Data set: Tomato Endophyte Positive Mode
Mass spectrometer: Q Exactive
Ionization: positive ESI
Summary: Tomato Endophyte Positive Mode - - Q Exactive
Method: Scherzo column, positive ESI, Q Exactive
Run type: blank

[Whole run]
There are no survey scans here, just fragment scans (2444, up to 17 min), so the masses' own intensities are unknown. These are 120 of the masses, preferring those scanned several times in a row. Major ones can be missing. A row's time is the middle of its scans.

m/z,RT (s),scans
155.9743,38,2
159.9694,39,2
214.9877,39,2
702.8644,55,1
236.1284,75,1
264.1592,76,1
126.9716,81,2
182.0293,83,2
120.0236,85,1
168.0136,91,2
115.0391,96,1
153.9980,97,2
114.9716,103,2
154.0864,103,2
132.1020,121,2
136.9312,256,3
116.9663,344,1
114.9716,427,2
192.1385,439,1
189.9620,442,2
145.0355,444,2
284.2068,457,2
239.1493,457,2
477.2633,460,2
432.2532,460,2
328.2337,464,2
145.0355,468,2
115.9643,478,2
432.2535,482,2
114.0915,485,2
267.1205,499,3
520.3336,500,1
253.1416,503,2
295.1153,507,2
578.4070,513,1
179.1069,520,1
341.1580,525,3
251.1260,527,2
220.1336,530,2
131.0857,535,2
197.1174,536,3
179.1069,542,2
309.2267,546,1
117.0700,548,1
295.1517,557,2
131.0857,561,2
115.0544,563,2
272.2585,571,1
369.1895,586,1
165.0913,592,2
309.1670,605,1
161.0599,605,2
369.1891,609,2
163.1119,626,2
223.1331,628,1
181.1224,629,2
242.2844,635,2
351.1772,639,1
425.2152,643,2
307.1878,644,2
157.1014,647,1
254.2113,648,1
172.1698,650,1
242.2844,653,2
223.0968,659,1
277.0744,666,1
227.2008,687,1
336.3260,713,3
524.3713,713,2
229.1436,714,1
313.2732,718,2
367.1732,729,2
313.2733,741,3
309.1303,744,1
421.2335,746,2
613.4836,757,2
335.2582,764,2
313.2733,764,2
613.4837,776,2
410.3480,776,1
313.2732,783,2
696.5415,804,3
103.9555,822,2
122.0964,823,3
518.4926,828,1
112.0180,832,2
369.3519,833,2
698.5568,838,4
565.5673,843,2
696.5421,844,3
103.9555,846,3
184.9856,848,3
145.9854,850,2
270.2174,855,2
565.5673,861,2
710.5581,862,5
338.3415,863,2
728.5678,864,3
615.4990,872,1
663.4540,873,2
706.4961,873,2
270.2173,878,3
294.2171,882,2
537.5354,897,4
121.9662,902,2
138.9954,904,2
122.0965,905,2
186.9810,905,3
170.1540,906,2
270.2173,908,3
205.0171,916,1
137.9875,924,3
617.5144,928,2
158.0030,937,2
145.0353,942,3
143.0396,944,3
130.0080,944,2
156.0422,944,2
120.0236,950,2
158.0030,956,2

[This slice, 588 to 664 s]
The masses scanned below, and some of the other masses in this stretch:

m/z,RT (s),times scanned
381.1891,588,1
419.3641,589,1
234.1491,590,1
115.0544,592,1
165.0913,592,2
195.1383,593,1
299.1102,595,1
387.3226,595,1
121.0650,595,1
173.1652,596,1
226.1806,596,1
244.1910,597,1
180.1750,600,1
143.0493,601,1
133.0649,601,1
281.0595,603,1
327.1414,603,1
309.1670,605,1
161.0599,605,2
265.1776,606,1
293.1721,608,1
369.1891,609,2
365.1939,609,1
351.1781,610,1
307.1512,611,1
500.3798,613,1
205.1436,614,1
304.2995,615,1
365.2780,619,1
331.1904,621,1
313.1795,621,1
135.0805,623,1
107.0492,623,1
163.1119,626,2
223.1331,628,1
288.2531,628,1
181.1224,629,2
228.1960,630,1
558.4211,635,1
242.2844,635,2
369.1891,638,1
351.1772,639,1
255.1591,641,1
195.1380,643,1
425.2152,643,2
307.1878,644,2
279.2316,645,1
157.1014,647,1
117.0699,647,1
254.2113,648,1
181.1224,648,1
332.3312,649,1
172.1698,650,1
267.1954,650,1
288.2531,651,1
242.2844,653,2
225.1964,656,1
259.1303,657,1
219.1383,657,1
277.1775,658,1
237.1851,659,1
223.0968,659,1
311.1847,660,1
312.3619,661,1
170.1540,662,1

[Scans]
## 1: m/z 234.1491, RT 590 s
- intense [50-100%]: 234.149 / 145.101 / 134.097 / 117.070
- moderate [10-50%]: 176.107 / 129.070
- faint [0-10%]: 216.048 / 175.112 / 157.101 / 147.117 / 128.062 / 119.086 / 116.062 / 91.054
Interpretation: Composition C14H20NO2+; not identified further. (p = 0.96).
Fragment ions:
- 91.054 C7H7+ loss of C7H13NO2
- 117.070 C9H9+ loss of C5H11NO2
- 119.086 C9H11+ loss of C5H9NO2
- 129.070 C10H9+ loss of C4H11NO2
- 134.097 C9H12N+ loss of C5H8O2
- 145.101 C11H13+ loss of C3H7NO2
- 157.101 C12H13+ loss of C2H7NO2
- 175.112 C12H15O+ loss of C2H5NO
- 176.107 C11H14NO+ loss of C3H6O
- 234.149 C14H20NO2+ precursor

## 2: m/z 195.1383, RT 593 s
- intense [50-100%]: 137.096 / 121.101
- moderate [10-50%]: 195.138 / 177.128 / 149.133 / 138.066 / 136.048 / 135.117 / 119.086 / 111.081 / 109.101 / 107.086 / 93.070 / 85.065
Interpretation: Composition C12H19O2+; not identified further. (p = 1.00).
Fragment ions:
- 85.065 C5H9O+ loss of C7H10O
- 93.070 C7H9+ loss of C5H10O2
- 107.086 C8H11+ loss of C4H8O2
- 109.101 C8H13+ loss of C4H6O2
- 111.081 C7H11O+ loss of C5H8O
- 119.086 C9H11+ loss of C3H8O2
- 121.101 C9H13+ loss of C3H6O2
- 135.117 C10H15+ loss of C2H4O2
- 137.096 C9H13O+ loss of C3H6O
- 149.133 C11H17+ loss of CH2O2
- 177.128 C12H17O+ loss of H2O
- 195.138 C12H19O2+ precursor

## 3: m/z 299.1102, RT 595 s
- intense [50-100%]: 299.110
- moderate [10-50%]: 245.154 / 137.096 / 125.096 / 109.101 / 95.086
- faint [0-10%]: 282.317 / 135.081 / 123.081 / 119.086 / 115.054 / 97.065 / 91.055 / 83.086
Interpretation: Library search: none. No formula scored well. Small ions: 137.096 C9H13O+, 135.081 C9H11O+, 125.096 C8H13O+, 123.081 C8H11O+, 119.086 C9H11+, 115.054 C9H7+, 109.101 C8H13+, 97.065 C6H9O+, 95.086 C7H11+, 91.055 C7H7+, 83.086 C6H11+. Possible markers: 91.055 (benzyl or tropylium).

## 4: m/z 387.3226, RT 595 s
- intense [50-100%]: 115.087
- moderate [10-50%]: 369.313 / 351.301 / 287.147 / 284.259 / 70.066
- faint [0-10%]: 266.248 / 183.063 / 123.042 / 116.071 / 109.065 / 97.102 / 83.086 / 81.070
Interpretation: [M+H]+ of C21H42N2O4; a weak lead is 3-hydroxyhexadecanoyl ornithine, CCCCCCCCCCCCCC(O)CC(=O)NC(CCCN)C(=O)O or something close to it. (p = 0.54). Class: Carboxylic acids and derivatives.
Fragment ions:
- 70.066 C4H8N+
- 81.070 C6H9+
- 115.087 C5H11N2O+
- 116.071 C5H10NO2+
- 266.248 C17H32NO+ loss of C4H11NO3
- 284.259 C17H34NO2+ loss of C4H9NO2
- 351.301 C21H39N2O2+ loss of 2 H2O
- 369.313 C21H41N2O3+ loss of H2O

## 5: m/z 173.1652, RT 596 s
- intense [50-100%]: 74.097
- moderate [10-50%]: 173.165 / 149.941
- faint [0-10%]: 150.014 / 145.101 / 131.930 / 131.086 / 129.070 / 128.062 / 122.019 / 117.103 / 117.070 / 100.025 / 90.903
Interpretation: Ion C9H21N2O+, likely [M+H]+ of C9H20N2O; structure open. (p = 0.93). Class: Organic carbonic acids and derivatives.
Fragment ions:
- 74.097 C4H12N+ loss of C5H9NO
- 117.103 C5H13N2O+ loss of C4H8
- 173.165 C9H21N2O+ precursor

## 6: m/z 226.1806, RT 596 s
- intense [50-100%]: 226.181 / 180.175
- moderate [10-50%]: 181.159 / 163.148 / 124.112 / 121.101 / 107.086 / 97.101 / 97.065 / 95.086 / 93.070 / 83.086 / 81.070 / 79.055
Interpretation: Level 3: related to the [M+H-H2O]+ ion of Brassylic acid, O=C(O)CCCCCCCCCCCC(=O)O, with +HN -O (-0.9840 Da). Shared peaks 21, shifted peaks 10. That gives C13H24NO2+. Likely change: O replaced by NH (such as acid to amide). Treat the relationship as a lead only.
Fragment ions:
- 79.055 C6H7+ loss of C7H17NO2
- 81.070 C6H9+ loss of C7H15NO2
- 83.086 C6H11+ loss of C7H13NO2
- 93.070 C7H9+ loss of C6H15NO2
- 95.086 C7H11+ loss of C6H13NO2
- 97.065 C6H9O+ loss of C7H15NO
- 97.101 C7H13+ loss of C6H11NO2
- 107.086 C8H11+ loss of C5H13NO2
- 121.101 C9H13+ loss of C4H11NO2
- 124.112 C8H14N+ loss of C5H10O2
- 163.148 C12H19+ loss of CH5NO2
- 180.175 C12H22N+ loss of CH2O2
- 181.159 C12H21O+ loss of CH3NO
- 226.181 C13H24NO2+ precursor

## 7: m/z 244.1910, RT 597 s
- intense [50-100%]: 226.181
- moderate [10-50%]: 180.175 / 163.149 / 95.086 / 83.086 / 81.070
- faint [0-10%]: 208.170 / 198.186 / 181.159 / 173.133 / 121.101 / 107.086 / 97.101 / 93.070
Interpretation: Ion C13H26NO3+, likely [M+H]+ of C13H25NO3; structure open. (p = 0.99). Class: Fatty Acyls.
Fragment ions:
- 81.070 C6H9+ loss of C7H17NO3
- 83.086 C6H11+ loss of C7H15NO3
- 93.070 C7H9+
- 95.086 C7H11+ loss of C6H15NO3
- 97.101 C7H13+ loss of C6H13NO3
- 107.086 C8H11+
- 121.101 C9H13+
- 163.149 C12H19+
- 173.133 C13H17+
- 180.175 C12H22N+ loss of CH2O2 + H2O
- 181.159 C12H21O+ loss of CH5NO2
- 198.186 C12H24NO+ loss of CH2O2
- 208.170 C13H22NO+ loss of 2 H2O
- 226.181 C13H24NO2+ loss of H2O
Possible structures for C13H25NO3 [M+H]+ (probability):
- 13-amino-13-oxotridecanoic acid, NC(=O)CCCCCCCCCCCC(=O)O (in silico): 0.21
- none of these: 0.79

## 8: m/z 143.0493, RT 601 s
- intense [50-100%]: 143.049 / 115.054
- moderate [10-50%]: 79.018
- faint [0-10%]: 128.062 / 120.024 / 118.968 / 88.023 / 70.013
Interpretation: Composition C10H7O+; not identified further. (p = 0.94).
Fragment ions:
- 79.018 C5H3O+ loss of C5H4
- 115.054 C9H7+ loss of CO
- 143.049 C10H7O+ precursor

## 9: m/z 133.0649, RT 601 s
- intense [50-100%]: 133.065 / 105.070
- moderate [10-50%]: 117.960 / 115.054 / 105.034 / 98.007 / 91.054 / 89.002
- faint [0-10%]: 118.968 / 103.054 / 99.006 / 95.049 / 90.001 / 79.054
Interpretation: Composition C9H9O+; not identified further. (p = 1.00).
Fragment ions:
- 79.054 C6H7+ loss of C3H2O
- 91.054 C7H7+ loss of C2H2O
- 95.049 C6H7O+ loss of C3H2
- 103.054 C8H7+ loss of CH2O
- 105.034 C7H5O+ loss of C2H4
- 105.070 C8H9+ loss of CO
- 115.054 C9H7+ loss of H2O
- 133.065 C9H9O+ precursor

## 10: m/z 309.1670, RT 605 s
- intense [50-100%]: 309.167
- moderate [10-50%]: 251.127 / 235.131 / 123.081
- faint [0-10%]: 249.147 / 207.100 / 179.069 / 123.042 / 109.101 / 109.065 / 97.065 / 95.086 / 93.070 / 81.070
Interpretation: Tentative composition C15H26NaO5+. (p = 0.57).
Fragment ions:
- 81.070 C6H9+
- 93.070 C7H9+
- 95.086 C7H11+
- 97.065 C6H9O+
- 109.065 C7H9O+
- 109.101 C8H13+
- 123.042 C5H8NaO2+ loss of C10H18O3
- 123.081 C8H11O+ loss of C7H15NaO4
- 179.069 C8H12NaO3+ loss of C7H14O2
- 207.100 C10H16NaO3+ loss of C5H10O2
- 235.131 C12H20NaO3+ loss of C3H6O2
- 309.167 C15H26NaO5+ precursor

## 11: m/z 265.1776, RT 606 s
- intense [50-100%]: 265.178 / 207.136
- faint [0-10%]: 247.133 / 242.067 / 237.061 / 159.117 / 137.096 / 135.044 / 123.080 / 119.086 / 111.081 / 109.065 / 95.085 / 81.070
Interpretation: Composition C14H26NaO3+; not identified further. (p = 0.94).
Fragment ions:
- 95.085 C7H11+ loss of C7H15NaO3
- 109.065 C7H9O+
- 123.080 C8H11O+
- 159.117 C12H15+
- 207.136 C11H20NaO2+ loss of C3H6O
- 265.178 C14H26NaO3+ precursor

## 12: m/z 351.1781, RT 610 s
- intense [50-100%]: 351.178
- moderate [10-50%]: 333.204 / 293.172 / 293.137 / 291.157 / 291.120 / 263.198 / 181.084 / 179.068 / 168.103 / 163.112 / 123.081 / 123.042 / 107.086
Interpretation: Tentative composition C17H28NaO6+. (p = 0.74).
Fragment ions:
- 107.086 C8H11+
- 123.042 C5H8NaO2+
- 123.081 C8H11O+
- 163.112 C11H15O+ loss of C6H13NaO5
- 179.068 C8H12NaO3+ loss of C9H16O3
- 181.084 C8H14NaO3+ loss of C9H14O3
- 263.198 C15H28NaO2+ loss of C2O4
- 291.120 C14H20NaO5+ loss of C3H8O
- 291.157 C15H24NaO4+ loss of C2H4O2
- 293.172 C15H26NaO4+ loss of C2H2O2
- 351.178 C17H28NaO6+ precursor

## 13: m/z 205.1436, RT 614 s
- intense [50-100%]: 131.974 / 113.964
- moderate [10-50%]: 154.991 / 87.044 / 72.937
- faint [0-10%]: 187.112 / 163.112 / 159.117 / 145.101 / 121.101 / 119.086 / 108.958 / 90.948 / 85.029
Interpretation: Likely inorganic or metal-containing ion. (p = 0.80)

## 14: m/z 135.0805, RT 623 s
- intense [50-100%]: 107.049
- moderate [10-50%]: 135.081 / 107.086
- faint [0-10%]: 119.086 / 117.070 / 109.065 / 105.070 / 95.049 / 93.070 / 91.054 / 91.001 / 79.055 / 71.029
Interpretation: Composition C9H11O+; not identified further. (p = 1.00).
Fragment ions:
- 79.055 C6H7+ loss of C3H4O
- 91.054 C7H7+ loss of C2H4O
- 93.070 C7H9+ loss of C2H2O
- 95.049 C6H7O+ loss of C3H4
- 107.049 C7H7O+ loss of C2H4
- 107.086 C8H11+ loss of CO
- 135.081 C9H11O+ precursor

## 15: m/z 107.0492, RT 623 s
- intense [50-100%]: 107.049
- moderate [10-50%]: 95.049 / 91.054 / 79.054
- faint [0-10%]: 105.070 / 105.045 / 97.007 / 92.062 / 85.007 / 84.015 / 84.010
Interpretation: Formula C7H6O, ion [M+H]+. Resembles Benzaldehyde (O=Cc1ccccc1) but not peak for peak; possibly an isomer.
Fragment ions:
- 79.054 C6H7+ loss of CO

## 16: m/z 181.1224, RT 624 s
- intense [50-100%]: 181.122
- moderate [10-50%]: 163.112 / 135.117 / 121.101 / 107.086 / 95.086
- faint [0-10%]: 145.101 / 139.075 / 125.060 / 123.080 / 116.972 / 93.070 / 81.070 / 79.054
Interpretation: Neutral formula C11H16O2 ([M+H]+); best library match Dihydroactinidiolide, SMILES CC1(C)CCCC2(C)OC(=O)C=C12. Regioisomers cannot be ruled out by MS2.
Fragment ions:
- 79.054 C6H7+ loss of C5H10O2
- 81.070 C6H9+ loss of C5H8O2
- 93.070 C7H9+ loss of C4H8O2
- 95.086 C7H11+ loss of C4H6O2
- 107.086 C8H11+ loss of C3H6O2
- 121.101 C9H13+ loss of C2H4O2
- 123.080 C8H11O+ loss of C3H6O
- 125.060 C7H9O2+ loss of C4H8
- 135.117 C10H15+ loss of CH2O2
- 139.075 C8H11O2+ loss of C3H6
- 145.101 C11H13+ loss of 2 H2O
- 163.112 C11H15O+ loss of H2O
- 181.122 C11H17O2+ precursor

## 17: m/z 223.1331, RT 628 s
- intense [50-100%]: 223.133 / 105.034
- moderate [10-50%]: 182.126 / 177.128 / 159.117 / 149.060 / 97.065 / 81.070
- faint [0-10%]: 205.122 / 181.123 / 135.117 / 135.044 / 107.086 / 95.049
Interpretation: Composition C13H19O3+; not identified further. (p = 1.00).
Fragment ions:
- 81.070 C6H9+ loss of C7H10O3
- 95.049 C6H7O+ loss of C7H12O2
- 97.065 C6H9O+ loss of C7H10O2
- 105.034 C7H5O+ loss of C6H14O2
- 107.086 C8H11+ loss of C5H8O3
- 135.044 C8H7O2+ loss of C5H12O
- 135.117 C10H15+ loss of C3H4O3
- 149.060 C9H9O2+ loss of C4H10O
- 159.117 C12H15+ loss of CH2O2 + H2O
- 177.128 C12H17O+ loss of CH2O2
- 181.123 C11H17O2+ loss of C2H2O
- 205.122 C13H17O2+ loss of H2O
- 223.133 C13H19O3+ precursor

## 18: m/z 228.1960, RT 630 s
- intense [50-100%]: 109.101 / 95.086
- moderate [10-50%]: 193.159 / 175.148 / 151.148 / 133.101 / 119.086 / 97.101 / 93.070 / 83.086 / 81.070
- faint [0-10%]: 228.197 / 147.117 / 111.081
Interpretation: Composition C13H26NO2+; not identified further. (p = 1.00).
Fragment ions:
- 81.070 C6H9+ loss of C7H17NO2
- 83.086 C6H11+ loss of C7H15NO2
- 93.070 C7H9+
- 95.086 C7H11+ loss of C6H15NO2
- 97.101 C7H13+ loss of C6H13NO2
- 109.101 C8H13+ loss of C5H13NO2
- 111.081 C7H11O+ loss of C6H15NO
- 119.086 C9H11+
- 133.101 C10H13+
- 147.117 C11H15+
- 151.148 C11H19+ loss of C2H7NO2
- 175.148 C13H19+ loss of 2 H2O + NH3
- 193.159 C13H21O+ loss of H2O + NH3
- 228.197 C13H26NO2+ precursor

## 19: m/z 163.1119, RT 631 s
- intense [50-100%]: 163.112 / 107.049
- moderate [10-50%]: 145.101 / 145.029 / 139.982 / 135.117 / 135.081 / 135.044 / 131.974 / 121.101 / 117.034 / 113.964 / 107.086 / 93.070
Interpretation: Elutes with scan 16, and together they fit one molecule, C11H16O2, as [M+H]+ there and [M+H-H2O]+ here. The ion is then C11H15O+.
Fragment ions:
- 93.070 C7H9+ loss of C4H6O
- 107.049 C7H7O+ loss of C4H8
- 107.086 C8H11+ loss of C3H4O
- 121.101 C9H13+ loss of C2H2O
- 135.081 C9H11O+ loss of C2H4
- 135.117 C10H15+ loss of CO
- 145.101 C11H13+ loss of H2O
- 163.112 C11H15O+ precursor

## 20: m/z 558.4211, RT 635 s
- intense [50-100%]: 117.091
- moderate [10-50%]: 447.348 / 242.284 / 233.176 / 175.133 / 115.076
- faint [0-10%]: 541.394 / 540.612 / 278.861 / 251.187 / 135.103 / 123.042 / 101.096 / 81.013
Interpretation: Composition C27H60NO10+; not identified further. (p = 1.00). Class: Organooxygen compounds.
Fragment ions:
- 115.076 C6H11O2+
- 117.091 C6H13O2+
- 175.133 C9H19O3+
- 233.176 C12H25O4+
- 242.284 C16H36N+

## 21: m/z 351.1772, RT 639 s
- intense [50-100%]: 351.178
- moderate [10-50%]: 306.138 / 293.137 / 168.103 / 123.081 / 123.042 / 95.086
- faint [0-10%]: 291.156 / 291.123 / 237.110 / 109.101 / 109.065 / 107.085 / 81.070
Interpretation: Tentative composition C17H28NaO6+. (p = 0.58).
Fragment ions:
- 81.070 C6H9+
- 95.086 C7H11+
- 107.085 C8H11+
- 109.065 C7H9O+
- 109.101 C8H13+
- 123.042 C5H8NaO2+
- 123.081 C8H11O+
- 237.110 C11H18NaO4+ loss of C6H10O2
- 293.137 C14H22NaO5+ loss of C3H6O
- 351.178 C17H28NaO6+ precursor

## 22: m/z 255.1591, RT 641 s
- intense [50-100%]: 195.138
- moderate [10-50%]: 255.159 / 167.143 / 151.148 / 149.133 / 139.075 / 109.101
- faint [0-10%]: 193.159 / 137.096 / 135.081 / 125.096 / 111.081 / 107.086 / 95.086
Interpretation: Composition C14H23O4+; not identified further. (p = 0.99).
Fragment ions:
- 95.086 C7H11+ loss of C7H12O4
- 107.086 C8H11+ loss of C6H12O4
- 109.101 C8H13+ loss of C6H10O4
- 111.081 C7H11O+ loss of C7H12O3
- 125.096 C8H13O+ loss of C6H10O3
- 135.081 C9H11O+ loss of C5H12O3
- 137.096 C9H13O+ loss of C5H10O3
- 139.075 C8H11O2+ loss of C6H12O2
- 149.133 C11H17+ loss of C3H6O4
- 151.148 C11H19+ loss of C3H4O4
- 167.143 C11H19O+ loss of C3H4O3
- 193.159 C13H21O+ loss of CH2O3
- 195.138 C12H19O2+ loss of C2H4O2
- 255.159 C14H23O4+ precursor

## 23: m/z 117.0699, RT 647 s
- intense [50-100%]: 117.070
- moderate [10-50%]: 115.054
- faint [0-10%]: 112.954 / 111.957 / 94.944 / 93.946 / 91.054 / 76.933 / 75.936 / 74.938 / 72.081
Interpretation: Composition C9H9+; not identified further.

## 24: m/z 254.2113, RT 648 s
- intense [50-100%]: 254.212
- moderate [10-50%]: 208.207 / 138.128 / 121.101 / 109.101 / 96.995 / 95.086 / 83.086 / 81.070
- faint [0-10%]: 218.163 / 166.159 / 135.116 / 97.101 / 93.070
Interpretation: Composition C15H28NO2+; not identified further. (p = 0.99).
Fragment ions:
- 81.070 C6H9+ loss of C9H19NO2
- 83.086 C6H11+ loss of C9H17NO2
- 93.070 C7H9+ loss of C8H19NO2
- 95.086 C7H11+ loss of C8H17NO2
- 97.101 C7H13+ loss of C8H15NO2
- 109.101 C8H13+ loss of C7H15NO2
- 121.101 C9H13+ loss of C6H15NO2
- 135.116 C10H15+ loss of C5H13NO2
- 138.128 C9H16N+ loss of C6H12O2
- 166.159 C11H20N+ loss of C4H8O2
- 208.207 C14H26N+ loss of CH2O2
- 254.212 C15H28NO2+ precursor

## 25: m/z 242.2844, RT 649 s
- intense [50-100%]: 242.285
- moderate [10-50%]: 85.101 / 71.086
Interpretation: Composition C16H36N+; not identified further. (p = 1.00). Class: Organonitrogen compounds.
Fragment ions:
- 71.086 C5H11+ loss of C11H25N
- 85.101 C6H13+ loss of C10H23N
- 242.285 C16H36N+ precursor

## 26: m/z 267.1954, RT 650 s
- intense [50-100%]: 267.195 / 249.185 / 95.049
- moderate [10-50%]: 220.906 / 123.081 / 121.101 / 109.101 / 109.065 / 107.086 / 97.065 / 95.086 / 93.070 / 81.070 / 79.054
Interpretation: Composition C16H27O3+; not identified further. (p = 1.00).
Fragment ions:
- 79.054 C6H7+ loss of C10H20O3
- 81.070 C6H9+ loss of C10H18O3
- 93.070 C7H9+ loss of C9H18O3
- 95.049 C6H7O+ loss of C10H20O2
- 95.086 C7H11+ loss of C9H16O3
- 97.065 C6H9O+ loss of C10H18O2
- 107.086 C8H11+ loss of C8H16O3
- 109.065 C7H9O+ loss of C9H18O2
- 109.101 C8H13+ loss of C8H14O3
- 121.101 C9H13+ loss of C7H14O3
- 123.081 C8H11O+ loss of C8H16O2
- 249.185 C16H25O2+ loss of H2O
- 267.195 C16H27O3+ precursor

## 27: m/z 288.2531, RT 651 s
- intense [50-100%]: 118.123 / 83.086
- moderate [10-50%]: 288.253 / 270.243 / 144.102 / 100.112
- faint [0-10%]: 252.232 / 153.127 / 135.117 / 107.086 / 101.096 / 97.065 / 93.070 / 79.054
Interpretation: Ion C16H34NO3+, likely [M+H]+ of C16H33NO3; structure open. (p = 1.00).
Fragment ions:
- 83.086 C6H11+
- 100.112 C6H14N+ loss of C10H20O3
- 118.123 C6H16NO+ loss of C10H18O2
- 135.117 C10H15+
- 144.102 C7H14NO2+ loss of C9H20O
- 270.243 C16H32NO2+ loss of H2O
- 288.253 C16H34NO3+ precursor

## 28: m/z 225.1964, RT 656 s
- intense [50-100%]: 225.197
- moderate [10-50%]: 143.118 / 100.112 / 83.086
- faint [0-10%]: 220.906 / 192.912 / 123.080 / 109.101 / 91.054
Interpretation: C13H24N2O, seen as [M+H]+; assigned to Dicyclohexylurea, O=C(NC1CCCCC1)NC1CCCCC1. (p = 0.98). Class: Organic carbonic acids and derivatives.
Fragment ions:
- 83.086 C6H11+ loss of C7H14N2O
- 100.112 C6H14N+ loss of C7H11NO
- 143.118 C7H15N2O+ loss of C6H10
- 225.197 C13H25N2O+ precursor
Possible structures for C13H24N2O [M+H]+ (probability):
- Dicyclohexylurea, O=C(NC1CCCCC1)NC1CCCCC1: 0.98
- none of these: 0.02

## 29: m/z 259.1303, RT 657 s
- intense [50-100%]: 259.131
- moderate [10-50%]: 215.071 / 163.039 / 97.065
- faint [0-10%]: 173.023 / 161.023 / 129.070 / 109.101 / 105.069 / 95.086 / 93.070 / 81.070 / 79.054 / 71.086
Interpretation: Composition C14H20NaO3+; not identified further. This ion alone may not settle the call. (p = 0.91).
Fragment ions:
- 71.086 C5H11+ loss of C9H9NaO3
- 79.054 C6H7+ loss of C8H13NaO3
- 81.070 C6H9+ loss of C8H11NaO3
- 93.070 C7H9+ loss of C7H11NaO3
- 95.086 C7H11+ loss of C7H9NaO3
- 97.065 C6H9O+ loss of C8H11NaO2
- 105.069 C8H9+ loss of C6H11NaO3
- 109.101 C8H13+ loss of C6H7NaO3
- 129.070 C10H9+
- 259.131 C14H20NaO3+ precursor

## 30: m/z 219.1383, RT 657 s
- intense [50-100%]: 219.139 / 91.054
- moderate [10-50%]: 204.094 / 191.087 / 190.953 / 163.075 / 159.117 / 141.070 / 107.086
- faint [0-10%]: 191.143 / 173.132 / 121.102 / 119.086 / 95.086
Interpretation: Composition C14H19O2+; not identified further. (p = 0.99).
Fragment ions:
- 91.054 C7H7+ loss of C7H12O2
- 95.086 C7H11+ loss of C7H8O2
- 107.086 C8H11+ loss of C6H8O2
- 119.086 C9H11+ loss of C5H8O2
- 121.102 C9H13+ loss of C5H6O2
- 141.070 C11H9+
- 159.117 C12H15+ loss of C2H4O2
- 163.075 C10H11O2+ loss of C4H8
- 173.132 C13H17+ loss of CH2O2
- 191.143 C13H19O+ loss of CO
- 219.139 C14H19O2+ precursor

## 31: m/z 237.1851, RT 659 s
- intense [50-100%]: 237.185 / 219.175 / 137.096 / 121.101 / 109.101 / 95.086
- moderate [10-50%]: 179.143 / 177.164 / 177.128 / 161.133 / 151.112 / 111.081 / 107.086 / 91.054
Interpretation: Composition C15H25O2+; not identified further. (p = 1.00).
Fragment ions:
- 91.054 C7H7+ loss of C8H18O2
- 95.086 C7H11+ loss of C8H14O2
- 107.086 C8H11+ loss of C7H14O2
- 109.101 C8H13+ loss of C7H12O2
- 111.081 C7H11O+ loss of C8H14O
- 121.101 C9H13+ loss of C6H12O2
- 137.096 C9H13O+ loss of C6H12O
- 151.112 C10H15O+ loss of C5H10O
- 161.133 C12H17+ loss of C3H8O2
- 177.128 C12H17O+ loss of C3H8O
- 177.164 C13H21+ loss of C2H4O2
- 179.143 C12H19O+ loss of C3H6O
- 219.175 C15H23O+ loss of H2O
- 237.185 C15H25O2+ precursor

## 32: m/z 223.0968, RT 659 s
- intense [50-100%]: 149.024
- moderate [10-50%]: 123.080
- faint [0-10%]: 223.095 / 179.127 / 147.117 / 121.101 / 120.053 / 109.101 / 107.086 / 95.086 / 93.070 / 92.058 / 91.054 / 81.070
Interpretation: Ion C12H15O4+, likely [M+H]+ of C12H14O4; structure open. (p = 1.00).
Fragment ions:
- 81.070 C6H9+ loss of C6H6O4
- 91.054 C7H7+ loss of C5H8O4
- 93.070 C7H9+ loss of C5H6O4
- 95.086 C7H11+ loss of C5H4O4
- 107.086 C8H11+ loss of C4H4O4
- 109.101 C8H13+ loss of C4H2O4
- 121.101 C9H13+ loss of C3H2O4
- 123.080 C8H11O+ loss of C4H4O3
- 149.024 C8H5O3+ loss of C4H10O
- 223.095 C12H15O4+ precursor
Possible structures for C12H14O4 [M+H]+ (probability):
- Diethyl phthalate, CCOC(=O)c1ccccc1C(=O)OCC: 0.27
- Monobutyl phthalate, CCCCOC(=O)c1ccccc1C(=O)O: 0.10
- none of these: 0.63

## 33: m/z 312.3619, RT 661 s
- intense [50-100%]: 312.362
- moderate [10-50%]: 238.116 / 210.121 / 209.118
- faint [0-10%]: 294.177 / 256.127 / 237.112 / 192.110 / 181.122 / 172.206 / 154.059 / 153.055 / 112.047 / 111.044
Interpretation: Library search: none. No formula scored well. Small ions: 172.206 C11H26N+, 111.044 C6H7O2+.

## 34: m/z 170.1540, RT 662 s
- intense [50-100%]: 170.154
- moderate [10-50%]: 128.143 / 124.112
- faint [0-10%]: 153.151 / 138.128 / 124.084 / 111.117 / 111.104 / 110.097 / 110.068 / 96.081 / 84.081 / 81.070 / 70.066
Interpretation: Ion C10H20NO+, likely [M+H]+ of C10H19NO; structure open. (p = 0.93).
Fragment ions:
- 70.066 C4H8N+ loss of C6H12O
- 81.070 C6H9+ loss of C4H11NO
- 84.081 C5H10N+ loss of C5H10O
- 96.081 C6H10N+ loss of C4H10O
- 110.097 C7H12N+ loss of C3H8O
- 111.117 C8H15+ loss of C2H5NO
- 124.112 C8H14N+ loss of C2H6O
- 128.143 C8H18N+ loss of C2H2O
- 138.128 C9H16N+ loss of CH4O
- 170.154 C10H20NO+ precursor

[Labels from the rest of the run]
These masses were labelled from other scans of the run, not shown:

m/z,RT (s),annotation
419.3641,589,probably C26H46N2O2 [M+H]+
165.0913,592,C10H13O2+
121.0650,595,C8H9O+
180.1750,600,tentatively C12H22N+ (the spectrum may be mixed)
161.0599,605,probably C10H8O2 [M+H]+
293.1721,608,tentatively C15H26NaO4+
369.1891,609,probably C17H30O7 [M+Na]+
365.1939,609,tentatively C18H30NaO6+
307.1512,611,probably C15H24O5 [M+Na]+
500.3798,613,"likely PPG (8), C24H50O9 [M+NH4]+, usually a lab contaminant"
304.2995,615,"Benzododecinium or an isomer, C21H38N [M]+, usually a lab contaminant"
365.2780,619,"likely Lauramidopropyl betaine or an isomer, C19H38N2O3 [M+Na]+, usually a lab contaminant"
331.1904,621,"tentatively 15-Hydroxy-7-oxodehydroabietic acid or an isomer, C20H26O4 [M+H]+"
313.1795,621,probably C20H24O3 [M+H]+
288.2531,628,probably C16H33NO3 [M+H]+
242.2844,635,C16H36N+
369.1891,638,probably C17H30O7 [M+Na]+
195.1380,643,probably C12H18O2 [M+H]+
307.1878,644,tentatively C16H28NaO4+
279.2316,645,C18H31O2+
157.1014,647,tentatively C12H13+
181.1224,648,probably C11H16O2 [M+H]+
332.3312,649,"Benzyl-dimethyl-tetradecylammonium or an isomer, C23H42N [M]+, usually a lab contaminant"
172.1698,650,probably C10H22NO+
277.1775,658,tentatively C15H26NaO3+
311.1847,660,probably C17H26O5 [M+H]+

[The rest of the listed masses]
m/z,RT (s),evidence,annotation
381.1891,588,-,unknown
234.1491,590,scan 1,C14H20NO2+
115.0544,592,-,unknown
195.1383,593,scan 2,C12H19O2+
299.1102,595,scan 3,unknown
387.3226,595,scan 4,"tentatively 3-hydroxyhexadecanoyl ornithine or an isomer, C21H42N2O4 [M+H]+"
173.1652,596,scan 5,probably C9H20N2O [M+H]+
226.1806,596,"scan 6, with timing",probably [M+H-H2O]+ of the molecule that gives 244.1910 (C13H25NO3)
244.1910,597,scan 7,probably C13H25NO3 [M+H]+
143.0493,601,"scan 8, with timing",probably [M+H-H2O]+ of the molecule that gives 161.0599 (C10H8O2)
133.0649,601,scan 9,C9H9O+
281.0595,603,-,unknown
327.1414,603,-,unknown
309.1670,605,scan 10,tentatively C15H26NaO5+
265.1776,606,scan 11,C14H26NaO3+
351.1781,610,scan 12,tentatively C17H28NaO6+
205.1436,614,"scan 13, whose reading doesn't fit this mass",unknown
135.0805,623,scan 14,C9H11O+
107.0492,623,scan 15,"tentatively Benzaldehyde or an isomer, C7H6O [M+H]+"
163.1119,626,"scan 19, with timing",probably [M+H-H2O]+ of the molecule that gives 181.1224 (putatively Dihydroactinidiolide)
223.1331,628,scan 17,C13H19O3+
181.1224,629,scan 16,"putatively Dihydroactinidiolide, C11H16O2 [M+H]+"
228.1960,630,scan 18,C13H26NO2+
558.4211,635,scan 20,C27H60NO10+
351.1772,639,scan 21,tentatively C17H28NaO6+
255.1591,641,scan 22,C14H23O4+
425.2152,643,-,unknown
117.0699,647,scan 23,probably C9H9+
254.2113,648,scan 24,C15H28NO2+
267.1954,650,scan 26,C16H27O3+
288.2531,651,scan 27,probably C16H33NO3 [M+H]+
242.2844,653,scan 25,C16H36N+
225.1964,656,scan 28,"Dicyclohexylurea, C13H24N2O [M+H]+, usually a lab contaminant"
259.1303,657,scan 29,probably C14H20NaO3+
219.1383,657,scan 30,C14H19O2+
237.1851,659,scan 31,C15H25O2+
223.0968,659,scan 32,probably C12H14O4 [M+H]+
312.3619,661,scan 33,unknown
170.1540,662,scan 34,probably C10H19NO [M+H]+

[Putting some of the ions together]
- At 597 s, 2 masses probably come from one molecule, C13H25NO3: 244.1910 [M+H]+ and 226.1806 [M+H-H2O]+.
- At 605 s, 2 masses probably come from one molecule, C10H8O2: 161.0599 [M+H]+ and 143.0493 [M+H-H2O]+.
- At 629 s, 2 masses probably come from one molecule, putatively Dihydroactinidiolide (C11H16O2): 181.1224 [M+H]+ and 163.1119 [M+H-H2O]+.